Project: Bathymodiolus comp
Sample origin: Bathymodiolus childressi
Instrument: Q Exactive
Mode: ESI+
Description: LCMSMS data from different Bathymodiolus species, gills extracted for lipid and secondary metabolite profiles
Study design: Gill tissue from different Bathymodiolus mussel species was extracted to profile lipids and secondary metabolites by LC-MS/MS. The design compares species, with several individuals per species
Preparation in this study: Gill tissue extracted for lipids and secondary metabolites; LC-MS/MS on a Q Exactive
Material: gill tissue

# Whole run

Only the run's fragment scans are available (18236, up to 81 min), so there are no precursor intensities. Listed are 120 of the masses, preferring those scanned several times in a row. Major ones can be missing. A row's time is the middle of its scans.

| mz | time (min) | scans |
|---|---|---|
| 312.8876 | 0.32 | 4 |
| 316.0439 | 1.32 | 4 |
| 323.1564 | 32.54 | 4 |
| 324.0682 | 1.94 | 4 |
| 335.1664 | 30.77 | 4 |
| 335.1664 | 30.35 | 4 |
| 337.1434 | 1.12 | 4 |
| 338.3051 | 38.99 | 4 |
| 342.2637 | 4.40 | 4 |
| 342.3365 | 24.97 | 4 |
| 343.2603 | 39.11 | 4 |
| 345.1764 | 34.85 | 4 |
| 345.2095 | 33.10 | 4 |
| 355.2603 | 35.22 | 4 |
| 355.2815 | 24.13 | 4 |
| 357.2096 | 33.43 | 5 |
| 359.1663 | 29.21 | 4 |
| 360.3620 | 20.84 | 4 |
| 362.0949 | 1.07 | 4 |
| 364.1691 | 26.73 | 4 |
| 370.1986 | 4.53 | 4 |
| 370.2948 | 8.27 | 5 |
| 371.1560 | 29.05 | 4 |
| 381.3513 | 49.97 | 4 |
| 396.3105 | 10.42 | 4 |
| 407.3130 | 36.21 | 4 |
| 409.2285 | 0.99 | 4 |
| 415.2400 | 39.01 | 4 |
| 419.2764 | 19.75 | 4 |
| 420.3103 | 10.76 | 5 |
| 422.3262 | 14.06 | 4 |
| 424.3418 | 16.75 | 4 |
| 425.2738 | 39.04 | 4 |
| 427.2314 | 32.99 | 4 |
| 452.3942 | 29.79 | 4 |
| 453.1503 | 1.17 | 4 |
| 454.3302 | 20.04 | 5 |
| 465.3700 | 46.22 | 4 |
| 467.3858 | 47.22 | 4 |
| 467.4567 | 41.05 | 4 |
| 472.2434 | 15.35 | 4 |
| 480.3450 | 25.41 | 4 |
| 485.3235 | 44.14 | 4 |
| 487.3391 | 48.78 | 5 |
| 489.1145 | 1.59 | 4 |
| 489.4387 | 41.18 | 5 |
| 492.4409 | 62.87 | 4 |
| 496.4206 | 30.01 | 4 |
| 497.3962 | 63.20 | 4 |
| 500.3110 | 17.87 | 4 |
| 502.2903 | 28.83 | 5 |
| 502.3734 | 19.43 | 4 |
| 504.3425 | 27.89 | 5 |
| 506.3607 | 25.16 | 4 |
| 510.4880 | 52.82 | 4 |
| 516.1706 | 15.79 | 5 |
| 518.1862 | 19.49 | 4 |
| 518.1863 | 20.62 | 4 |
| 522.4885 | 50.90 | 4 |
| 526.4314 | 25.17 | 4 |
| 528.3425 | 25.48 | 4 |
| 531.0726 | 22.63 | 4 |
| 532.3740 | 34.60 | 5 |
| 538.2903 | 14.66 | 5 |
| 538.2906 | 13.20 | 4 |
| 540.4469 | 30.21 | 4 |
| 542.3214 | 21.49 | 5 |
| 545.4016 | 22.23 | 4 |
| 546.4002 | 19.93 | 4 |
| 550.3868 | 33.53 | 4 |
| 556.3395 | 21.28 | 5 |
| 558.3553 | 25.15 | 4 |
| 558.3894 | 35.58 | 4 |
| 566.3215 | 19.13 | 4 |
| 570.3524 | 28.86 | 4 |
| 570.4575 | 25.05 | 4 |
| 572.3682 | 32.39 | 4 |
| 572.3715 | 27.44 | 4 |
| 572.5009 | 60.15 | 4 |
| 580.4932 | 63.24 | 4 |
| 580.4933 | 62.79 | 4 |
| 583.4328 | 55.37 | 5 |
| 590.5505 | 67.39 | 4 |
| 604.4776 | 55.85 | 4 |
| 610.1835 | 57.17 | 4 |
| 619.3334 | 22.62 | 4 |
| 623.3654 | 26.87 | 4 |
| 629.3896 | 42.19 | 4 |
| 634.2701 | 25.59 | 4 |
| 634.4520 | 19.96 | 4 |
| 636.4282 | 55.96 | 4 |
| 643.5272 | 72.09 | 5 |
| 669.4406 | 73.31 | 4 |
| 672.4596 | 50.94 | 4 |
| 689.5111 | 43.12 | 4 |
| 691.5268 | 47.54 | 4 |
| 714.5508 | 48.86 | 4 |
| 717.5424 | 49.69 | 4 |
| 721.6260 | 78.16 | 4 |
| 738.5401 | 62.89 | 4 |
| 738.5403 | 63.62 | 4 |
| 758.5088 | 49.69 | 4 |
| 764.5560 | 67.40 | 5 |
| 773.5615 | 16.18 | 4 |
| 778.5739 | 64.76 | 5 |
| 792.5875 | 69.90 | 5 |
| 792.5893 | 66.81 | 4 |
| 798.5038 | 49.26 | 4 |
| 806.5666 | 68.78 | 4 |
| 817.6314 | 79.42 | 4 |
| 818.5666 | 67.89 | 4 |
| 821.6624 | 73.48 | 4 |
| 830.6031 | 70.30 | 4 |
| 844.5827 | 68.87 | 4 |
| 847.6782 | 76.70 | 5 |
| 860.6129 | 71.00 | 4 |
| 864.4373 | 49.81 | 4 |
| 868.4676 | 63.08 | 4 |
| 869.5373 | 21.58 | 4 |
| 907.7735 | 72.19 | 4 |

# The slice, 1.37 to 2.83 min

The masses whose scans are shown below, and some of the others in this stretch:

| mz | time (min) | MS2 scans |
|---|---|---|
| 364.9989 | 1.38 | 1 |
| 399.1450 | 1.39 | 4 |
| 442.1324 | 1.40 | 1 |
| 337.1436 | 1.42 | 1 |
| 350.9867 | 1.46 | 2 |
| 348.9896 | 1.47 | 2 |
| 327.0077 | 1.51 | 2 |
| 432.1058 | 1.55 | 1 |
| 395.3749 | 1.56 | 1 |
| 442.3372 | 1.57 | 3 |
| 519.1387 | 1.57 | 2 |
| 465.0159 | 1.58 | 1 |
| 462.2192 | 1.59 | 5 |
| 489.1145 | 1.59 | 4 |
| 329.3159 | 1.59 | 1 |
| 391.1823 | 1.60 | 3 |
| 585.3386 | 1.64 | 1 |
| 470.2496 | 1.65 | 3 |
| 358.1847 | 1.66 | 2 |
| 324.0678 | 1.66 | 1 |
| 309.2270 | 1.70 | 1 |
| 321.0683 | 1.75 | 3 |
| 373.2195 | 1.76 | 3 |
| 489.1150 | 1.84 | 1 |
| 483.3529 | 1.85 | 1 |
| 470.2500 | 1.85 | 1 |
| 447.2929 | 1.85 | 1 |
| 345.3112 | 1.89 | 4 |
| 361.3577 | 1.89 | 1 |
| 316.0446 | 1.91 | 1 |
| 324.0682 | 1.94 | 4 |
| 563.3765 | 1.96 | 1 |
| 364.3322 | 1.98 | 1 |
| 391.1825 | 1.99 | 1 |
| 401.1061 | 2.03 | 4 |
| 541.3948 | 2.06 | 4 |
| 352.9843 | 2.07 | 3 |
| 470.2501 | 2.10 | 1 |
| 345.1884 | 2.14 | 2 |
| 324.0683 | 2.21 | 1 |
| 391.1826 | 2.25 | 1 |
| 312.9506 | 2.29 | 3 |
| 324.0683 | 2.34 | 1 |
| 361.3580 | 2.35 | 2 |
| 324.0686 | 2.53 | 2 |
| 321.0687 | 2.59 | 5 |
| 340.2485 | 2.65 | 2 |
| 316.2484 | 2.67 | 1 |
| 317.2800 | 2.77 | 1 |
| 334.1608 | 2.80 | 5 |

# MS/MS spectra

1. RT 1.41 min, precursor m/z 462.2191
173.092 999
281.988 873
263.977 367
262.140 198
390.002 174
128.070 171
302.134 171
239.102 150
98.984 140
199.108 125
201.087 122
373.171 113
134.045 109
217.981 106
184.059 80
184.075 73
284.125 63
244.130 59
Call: C18H32N5O9+; most likely C18H31N5O9 as [M+H]+. No structure assigned. Estimated probability 0.96. Likely class: Carboxylic acids and derivatives.
Peaks:
- 128.070 C6H10NO2+
- 134.045 C4H8NO4+
- 173.092 C7H13N2O3+
- 199.108 C9H15N2O3+
- 201.087 C8H13N2O4+
- 239.102 C9H13N5O3+•
- 244.130 C10H18N3O4+
- 262.140 C10H20N3O5+
- 284.125 C12H18N3O5+
Ranked candidates for C18H31N5O9 [M+H]+:
- Ala-gamma-Glu-meso-Dap-Ala, CC(N)C(=O)NC(CCC(=O)NC(CCCC(N)C(=O)O)C(=O)NC(C)C(=O)O)C(=O)O: 49%
- something else: 51%

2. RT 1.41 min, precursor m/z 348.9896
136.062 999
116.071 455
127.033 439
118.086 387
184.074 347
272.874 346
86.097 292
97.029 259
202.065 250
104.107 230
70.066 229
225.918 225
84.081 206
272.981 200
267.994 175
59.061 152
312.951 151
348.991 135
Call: By mass alone: 136.062 C5H6N5+, 118.086 C5H12NO2+, 116.071 C5H10NO2+, 104.107 C5H14NO+, 97.029 C5H5O2+, 86.097 C5H12N+, 84.081 C5H10N+, 70.066 C4H8N+.

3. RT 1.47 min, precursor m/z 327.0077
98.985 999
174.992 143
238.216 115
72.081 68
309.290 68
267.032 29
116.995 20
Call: Tentative composition C9H19Cl3O4P+. Estimated probability 0.88. Likely class: Organic phosphoric acids and derivatives.

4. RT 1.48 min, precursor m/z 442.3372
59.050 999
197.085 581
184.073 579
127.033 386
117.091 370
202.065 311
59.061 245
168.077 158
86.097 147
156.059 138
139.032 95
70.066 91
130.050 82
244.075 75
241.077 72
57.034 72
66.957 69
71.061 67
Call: By mass alone: 168.077 C7H10N3O2+, 130.050 C5H8NO3+, 117.091 C6H13O2+, 86.097 C5H12N+, 71.061 C3H7N2+, 70.066 C4H8N+, 57.034 C3H5O+.

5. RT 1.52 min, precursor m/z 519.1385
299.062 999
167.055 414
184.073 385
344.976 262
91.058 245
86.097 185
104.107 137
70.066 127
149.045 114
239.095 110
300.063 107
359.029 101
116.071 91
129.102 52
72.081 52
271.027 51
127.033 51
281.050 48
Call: Reads as siloxane background ion. Estimated probability 0.95.

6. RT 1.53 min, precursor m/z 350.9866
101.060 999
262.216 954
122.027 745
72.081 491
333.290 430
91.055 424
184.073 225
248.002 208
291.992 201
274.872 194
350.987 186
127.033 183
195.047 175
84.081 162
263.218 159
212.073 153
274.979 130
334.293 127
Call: By mass alone: 101.060 C5H9O2+, 91.055 C7H7+, 84.081 C5H10N+, 72.081 C4H10N+.

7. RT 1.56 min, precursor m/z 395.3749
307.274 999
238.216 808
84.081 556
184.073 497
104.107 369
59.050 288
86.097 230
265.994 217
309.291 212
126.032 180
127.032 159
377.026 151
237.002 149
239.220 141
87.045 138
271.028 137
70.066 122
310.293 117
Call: By mass alone: 104.107 C5H14NO+, 87.045 C4H7O2+, 86.097 C5H12N+, 84.081 C5H10N+, 70.066 C4H8N+.

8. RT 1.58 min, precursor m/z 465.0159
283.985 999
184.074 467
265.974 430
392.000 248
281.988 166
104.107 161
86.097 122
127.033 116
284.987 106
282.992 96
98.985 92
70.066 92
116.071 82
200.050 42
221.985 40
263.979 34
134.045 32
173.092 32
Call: By mass alone: 116.071 C5H10NO2+, 104.107 C5H14NO+, 86.097 C5H12N+.

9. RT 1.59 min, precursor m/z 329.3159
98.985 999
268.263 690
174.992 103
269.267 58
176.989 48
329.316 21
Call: C19H41N2O2+; most likely C19H40N2O2 as [M+H]+. No structure assigned. Much of the strong signal is not assigned to this ion.

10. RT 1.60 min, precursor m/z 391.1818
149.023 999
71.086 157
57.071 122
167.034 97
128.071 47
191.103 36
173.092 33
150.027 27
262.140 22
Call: By mass alone: 149.023 C8H5O3+, 71.086 C5H11+.

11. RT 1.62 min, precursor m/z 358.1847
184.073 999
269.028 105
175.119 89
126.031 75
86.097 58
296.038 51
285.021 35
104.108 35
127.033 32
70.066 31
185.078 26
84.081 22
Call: By mass alone: 86.097 C5H12N+. Formula candidates: C17H28NO7+, score 0.12.

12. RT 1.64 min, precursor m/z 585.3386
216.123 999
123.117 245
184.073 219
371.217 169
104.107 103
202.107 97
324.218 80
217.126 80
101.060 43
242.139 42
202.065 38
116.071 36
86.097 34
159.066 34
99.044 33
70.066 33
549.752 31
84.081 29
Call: By mass alone: 123.117 C9H15+, 104.107 C5H14NO+. Formula candidates: C29H49N2O10+, score 0.14.

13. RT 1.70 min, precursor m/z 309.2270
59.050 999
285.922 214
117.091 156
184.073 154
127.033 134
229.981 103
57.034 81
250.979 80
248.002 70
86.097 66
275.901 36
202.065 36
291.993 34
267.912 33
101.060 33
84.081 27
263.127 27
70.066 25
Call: C15H33O6+; most likely C15H32O6 as [M+H]+. No structure assigned. A better scan would help confirm this. Estimated probability 0.91.
Peaks:
- 57.034 C3H5O+
- 59.050 C3H7O+
- 117.091 C6H13O2+
Ranked candidates for C15H32O6 [M+H]+:
- PPG (5), CC(O)COC(C)COC(C)COC(C)COC(C)CO: 39%
- CC(O)COC(C)COCC(C)OCC(C)OCC(C)O: 5%
- something else: 56%

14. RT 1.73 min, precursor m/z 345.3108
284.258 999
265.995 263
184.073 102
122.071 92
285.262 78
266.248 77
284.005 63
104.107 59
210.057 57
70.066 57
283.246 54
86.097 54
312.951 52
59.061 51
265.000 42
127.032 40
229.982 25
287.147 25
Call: Tentative composition C19H41N2O3+. A better scan would help confirm this.

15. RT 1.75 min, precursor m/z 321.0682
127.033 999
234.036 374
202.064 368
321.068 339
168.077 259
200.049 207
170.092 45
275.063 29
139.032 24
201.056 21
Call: C10H17N4O4S2+; most likely C10H16N4O4S2 as [M+H]+. No structure assigned. Estimated probability 0.91. Likely class: Carboxylic acids and derivatives.
Peaks:
- 127.033 C5H7N2S+
- 168.077 C7H10N3O2+
- 170.092 C7H12N3O2+
- 200.049 C7H10N3O2S+
- 202.064 C7H12N3O2S+
- 234.036 C7H12N3O2S2+ loss of C3H5NO2
- 321.068 C10H17N4O4S2+ (precursor)
Ranked candidates for C10H16N4O4S2 [M+H]+:
- Cn1cnc(SSCC(N)C(=O)O)c1CC(N)C(=O)O (in silico): 21%
- something else: 79%

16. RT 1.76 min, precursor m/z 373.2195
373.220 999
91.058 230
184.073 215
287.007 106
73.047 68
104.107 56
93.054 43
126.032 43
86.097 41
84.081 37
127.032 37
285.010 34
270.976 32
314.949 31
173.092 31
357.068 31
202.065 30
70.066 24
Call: By mass alone: 104.107 C5H14NO+, 93.054 C3H9O3+, 86.097 C5H12N+, 84.081 C5H10N+, 70.066 C4H8N+.

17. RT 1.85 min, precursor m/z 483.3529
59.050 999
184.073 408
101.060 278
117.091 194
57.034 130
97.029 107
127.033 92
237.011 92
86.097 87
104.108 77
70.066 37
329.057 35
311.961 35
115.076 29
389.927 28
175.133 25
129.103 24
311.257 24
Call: By mass alone: 117.091 C6H13O2+, 104.108 C5H14NO+, 101.060 C5H9O2+, 97.029 C5H5O2+, 86.097 C5H12N+.

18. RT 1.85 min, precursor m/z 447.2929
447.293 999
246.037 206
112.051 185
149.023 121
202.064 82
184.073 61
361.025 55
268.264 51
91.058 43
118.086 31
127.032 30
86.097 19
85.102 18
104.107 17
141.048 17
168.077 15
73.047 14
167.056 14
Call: Tentative composition C21H44NaO8+. Another ion of the same compound would help confirm this.

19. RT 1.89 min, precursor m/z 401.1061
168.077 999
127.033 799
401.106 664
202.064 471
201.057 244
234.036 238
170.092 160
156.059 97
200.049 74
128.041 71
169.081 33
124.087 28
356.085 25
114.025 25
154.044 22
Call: C14H21N6O4S2+; most likely C14H20N6O4S2 as [M+H]+. No structure assigned. Estimated probability 0.95. Likely class: Carboxylic acids and derivatives.
Peaks:
- 127.033 C5H7N2S+
- 156.059 C6H10N3S+
- 168.077 C7H10N3O2+
- 170.092 C7H12N3O2+
- 200.049 C7H10N3O2S+
- 202.064 C7H12N3O2S+
- 234.036 C7H12N3O2S2+
- 401.106 C14H21N6O4S2+ (precursor)
Ranked candidates for C14H20N6O4S2 [M+H]+:
- ovothiol A disulfide, Cn1cnc(SSc2ncn(C)c2CC(N)C(=O)O)c1CC(N)C(=O)O: 44%
- Cn1cnc(CC(N)C(=O)O)c1SSc1c(CC(N)C(=O)O)ncn1C: 14%
- something else: 42%

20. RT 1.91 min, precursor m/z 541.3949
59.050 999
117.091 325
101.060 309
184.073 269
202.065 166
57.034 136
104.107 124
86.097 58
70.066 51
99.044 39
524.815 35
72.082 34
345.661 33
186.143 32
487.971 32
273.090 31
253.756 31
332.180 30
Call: Likely PPG (9), CC(O)COC(C)COC(C)COC(C)COC(C)COC(C)COC(C)COC(C)COC(C)CO or a close isomer (C27H56O10, [M+H]+). Estimated probability 0.76. Likely class: Organooxygen compounds.
Peaks:
- 57.034 C3H5O+
- 59.050 C3H7O+
- 101.060 C5H9O2+
- 117.091 C6H13O2+
Ranked candidates for C27H56O10 [M+H]+:
- PPG (9), CC(O)COC(C)COC(C)COC(C)COC(C)COC(C)COC(C)COC(C)COC(C)CO: 37%
- something else: 63%

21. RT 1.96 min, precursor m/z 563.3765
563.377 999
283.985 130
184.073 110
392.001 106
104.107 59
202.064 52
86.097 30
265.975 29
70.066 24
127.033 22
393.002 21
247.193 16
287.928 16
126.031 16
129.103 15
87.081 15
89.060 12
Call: By mass alone: 129.103 C6H13N2O+, 104.107 C5H14NO+, 89.060 C4H9O2+, 86.097 C5H12N+, 70.066 C4H8N+.

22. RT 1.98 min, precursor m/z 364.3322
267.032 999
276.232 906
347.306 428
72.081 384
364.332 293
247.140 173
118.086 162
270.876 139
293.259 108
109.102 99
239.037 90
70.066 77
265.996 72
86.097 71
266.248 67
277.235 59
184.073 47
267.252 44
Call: C22H42N3O+; most likely C22H41N3O as [M+H]+. No structure assigned.

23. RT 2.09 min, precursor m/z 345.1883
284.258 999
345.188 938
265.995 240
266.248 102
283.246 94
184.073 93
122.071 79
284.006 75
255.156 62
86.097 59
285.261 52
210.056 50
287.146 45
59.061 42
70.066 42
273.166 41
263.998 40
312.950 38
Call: By mass alone: 122.071 C6H8N3+, 86.097 C5H12N+.

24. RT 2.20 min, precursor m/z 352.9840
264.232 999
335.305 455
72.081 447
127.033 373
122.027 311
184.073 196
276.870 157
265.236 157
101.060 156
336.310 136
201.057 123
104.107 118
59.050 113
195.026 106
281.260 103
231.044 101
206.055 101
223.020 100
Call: By mass alone: 104.107 C5H14NO+, 101.060 C5H9O2+, 72.081 C4H10N+, 59.050 C3H7O+.

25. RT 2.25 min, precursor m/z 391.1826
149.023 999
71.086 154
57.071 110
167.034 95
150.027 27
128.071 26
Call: By mass alone: 149.023 C8H5O3+, 71.086 C5H11+.

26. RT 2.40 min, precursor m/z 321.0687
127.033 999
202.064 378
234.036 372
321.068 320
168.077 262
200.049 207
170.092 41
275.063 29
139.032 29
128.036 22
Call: C10H17N4O4S2+; most likely C10H16N4O4S2 as [M+H]+. No structure assigned. Estimated probability 0.91. Likely class: Carboxylic acids and derivatives.
Peaks:
- 127.033 C5H7N2S+
- 168.077 C7H10N3O2+
- 170.092 C7H12N3O2+
- 200.049 C7H10N3O2S+
- 202.064 C7H12N3O2S+
- 234.036 C7H12N3O2S2+ loss of C3H5NO2
- 321.068 C10H17N4O4S2+ (precursor)
Ranked candidates for C10H16N4O4S2 [M+H]+:
- Cn1cnc(SSCC(N)C(=O)O)c1CC(N)C(=O)O (in silico): 21%
- something else: 79%

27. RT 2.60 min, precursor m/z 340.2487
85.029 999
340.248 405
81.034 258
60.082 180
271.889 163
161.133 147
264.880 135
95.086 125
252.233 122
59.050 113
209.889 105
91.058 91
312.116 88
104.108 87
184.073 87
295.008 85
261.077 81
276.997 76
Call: Lipid: CAR 12:2 (C19H33NO4, [M+H]+). Double-bond position and branching are not determined.
Peaks:
- 59.050 C3H7O+
- 60.082 C3H10N+
- 81.034 C5H5O+
- 85.029 C4H5O2+
- 95.086 C7H11+
- 104.108 C5H14NO+
- 161.133 C12H17+
- 252.233 C16H30NO+ loss of C3H4O3
- 340.248 C19H34NO4+ (precursor)

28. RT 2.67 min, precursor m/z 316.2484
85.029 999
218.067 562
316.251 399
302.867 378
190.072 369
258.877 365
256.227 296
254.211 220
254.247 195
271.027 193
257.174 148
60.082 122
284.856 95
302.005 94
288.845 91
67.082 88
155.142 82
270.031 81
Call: [M+H]+ of CAR 10:0, C17H33NO4 (rule-based lipid annotation). The spectrum gives chain length, not branching or attachment site.
Peaks:
- 60.082 C3H10N+
- 85.029 C4H5O2+
- 254.211 C15H28NO2+ loss of C2H6O2
- 256.227 C15H30NO2+ loss of C2H4O2
- 316.251 C17H34NO4+ (precursor)

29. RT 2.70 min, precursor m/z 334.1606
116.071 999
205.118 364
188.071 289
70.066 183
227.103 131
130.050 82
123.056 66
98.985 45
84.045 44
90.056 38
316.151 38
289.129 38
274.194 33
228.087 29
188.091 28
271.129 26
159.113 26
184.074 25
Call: Tentative composition C13H24N3O7+. Estimated probability 0.64.
Peaks:
- 70.066 C4H8N+
- 84.045 C4H6NO+
- 116.071 C5H10NO2+
- 123.056 C6H7N2O+
- 130.050 C5H8NO3+
- 188.071 C11H10NO2+
- 205.118 C8H17N2O4+
- 227.103 C10H15N2O4+

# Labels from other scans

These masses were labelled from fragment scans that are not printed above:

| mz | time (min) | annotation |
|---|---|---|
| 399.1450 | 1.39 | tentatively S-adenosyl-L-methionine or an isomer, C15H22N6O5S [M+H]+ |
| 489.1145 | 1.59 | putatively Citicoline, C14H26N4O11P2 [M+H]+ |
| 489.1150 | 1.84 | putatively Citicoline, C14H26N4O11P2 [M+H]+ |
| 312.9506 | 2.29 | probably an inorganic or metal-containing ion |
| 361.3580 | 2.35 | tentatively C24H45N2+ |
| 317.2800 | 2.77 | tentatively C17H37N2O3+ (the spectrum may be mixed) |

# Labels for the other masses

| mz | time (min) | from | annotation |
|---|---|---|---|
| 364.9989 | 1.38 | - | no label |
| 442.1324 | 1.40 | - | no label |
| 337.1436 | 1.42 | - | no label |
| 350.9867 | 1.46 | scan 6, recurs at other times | no label (perhaps background, or a peak's tail) |
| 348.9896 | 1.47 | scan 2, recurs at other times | no label (perhaps background, or a peak's tail) |
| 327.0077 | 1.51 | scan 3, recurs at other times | tentatively C9H19Cl3O4P+ (perhaps background, or a peak's tail) |
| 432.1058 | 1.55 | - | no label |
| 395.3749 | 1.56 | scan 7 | no label |
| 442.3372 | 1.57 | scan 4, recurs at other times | no label (perhaps background, or a peak's tail) |
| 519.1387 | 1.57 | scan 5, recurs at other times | probably a siloxane background ion (perhaps background, or a peak's tail) |
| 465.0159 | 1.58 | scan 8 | no label |
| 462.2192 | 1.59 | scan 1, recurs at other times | probably C18H31N5O9 [M+H]+ (perhaps background, or a peak's tail) |
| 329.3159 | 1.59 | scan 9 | probably C19H40N2O2 [M+H]+ (the spectrum may be mixed) |
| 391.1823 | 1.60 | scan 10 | no label |
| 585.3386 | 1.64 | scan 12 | no label |
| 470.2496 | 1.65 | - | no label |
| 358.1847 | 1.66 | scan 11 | no label |
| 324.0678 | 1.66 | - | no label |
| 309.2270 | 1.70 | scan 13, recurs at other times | probably C15H32O6 [M+H]+ (perhaps background, or a peak's tail) |
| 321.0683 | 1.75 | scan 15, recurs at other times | probably C10H16N4O4S2 [M+H]+ (perhaps background, or a peak's tail) |
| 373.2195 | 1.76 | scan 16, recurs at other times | no label (perhaps background, or a peak's tail) |
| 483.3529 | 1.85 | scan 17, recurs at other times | no label (perhaps background, or a peak's tail) |
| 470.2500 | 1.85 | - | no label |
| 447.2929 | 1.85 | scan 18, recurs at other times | tentatively C21H44NaO8+ (perhaps background, or a peak's tail) |
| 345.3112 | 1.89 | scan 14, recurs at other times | tentatively C19H41N2O3+ (perhaps background, or a peak's tail) |
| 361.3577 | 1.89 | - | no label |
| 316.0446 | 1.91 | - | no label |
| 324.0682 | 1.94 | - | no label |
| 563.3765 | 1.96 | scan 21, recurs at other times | no label (perhaps background, or a peak's tail) |
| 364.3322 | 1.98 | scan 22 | probably C22H41N3O [M+H]+ |
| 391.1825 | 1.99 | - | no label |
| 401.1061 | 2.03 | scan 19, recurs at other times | probably C14H20N6O4S2 [M+H]+ (perhaps background, or a peak's tail) |
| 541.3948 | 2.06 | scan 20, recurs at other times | likely PPG (9) or an isomer, C27H56O10 [M+H]+, usually a lab contaminant (perhaps background, or a peak's tail) |
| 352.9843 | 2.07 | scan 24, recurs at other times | no label (perhaps background, or a peak's tail) |
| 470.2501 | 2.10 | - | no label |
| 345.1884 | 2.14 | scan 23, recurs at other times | no label (perhaps background, or a peak's tail) |
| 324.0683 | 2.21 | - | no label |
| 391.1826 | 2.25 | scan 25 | no label |
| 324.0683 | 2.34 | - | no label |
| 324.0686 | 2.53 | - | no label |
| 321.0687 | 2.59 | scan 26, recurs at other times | probably C10H16N4O4S2 [M+H]+ (perhaps background, or a peak's tail) |
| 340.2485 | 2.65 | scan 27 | CAR 12:2, C19H33NO4 [M+H]+ |
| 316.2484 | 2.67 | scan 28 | CAR 10:0, C17H33NO4 [M+H]+ |
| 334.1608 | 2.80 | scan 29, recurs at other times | tentatively C13H24N3O7+ (perhaps background, or a peak's tail) |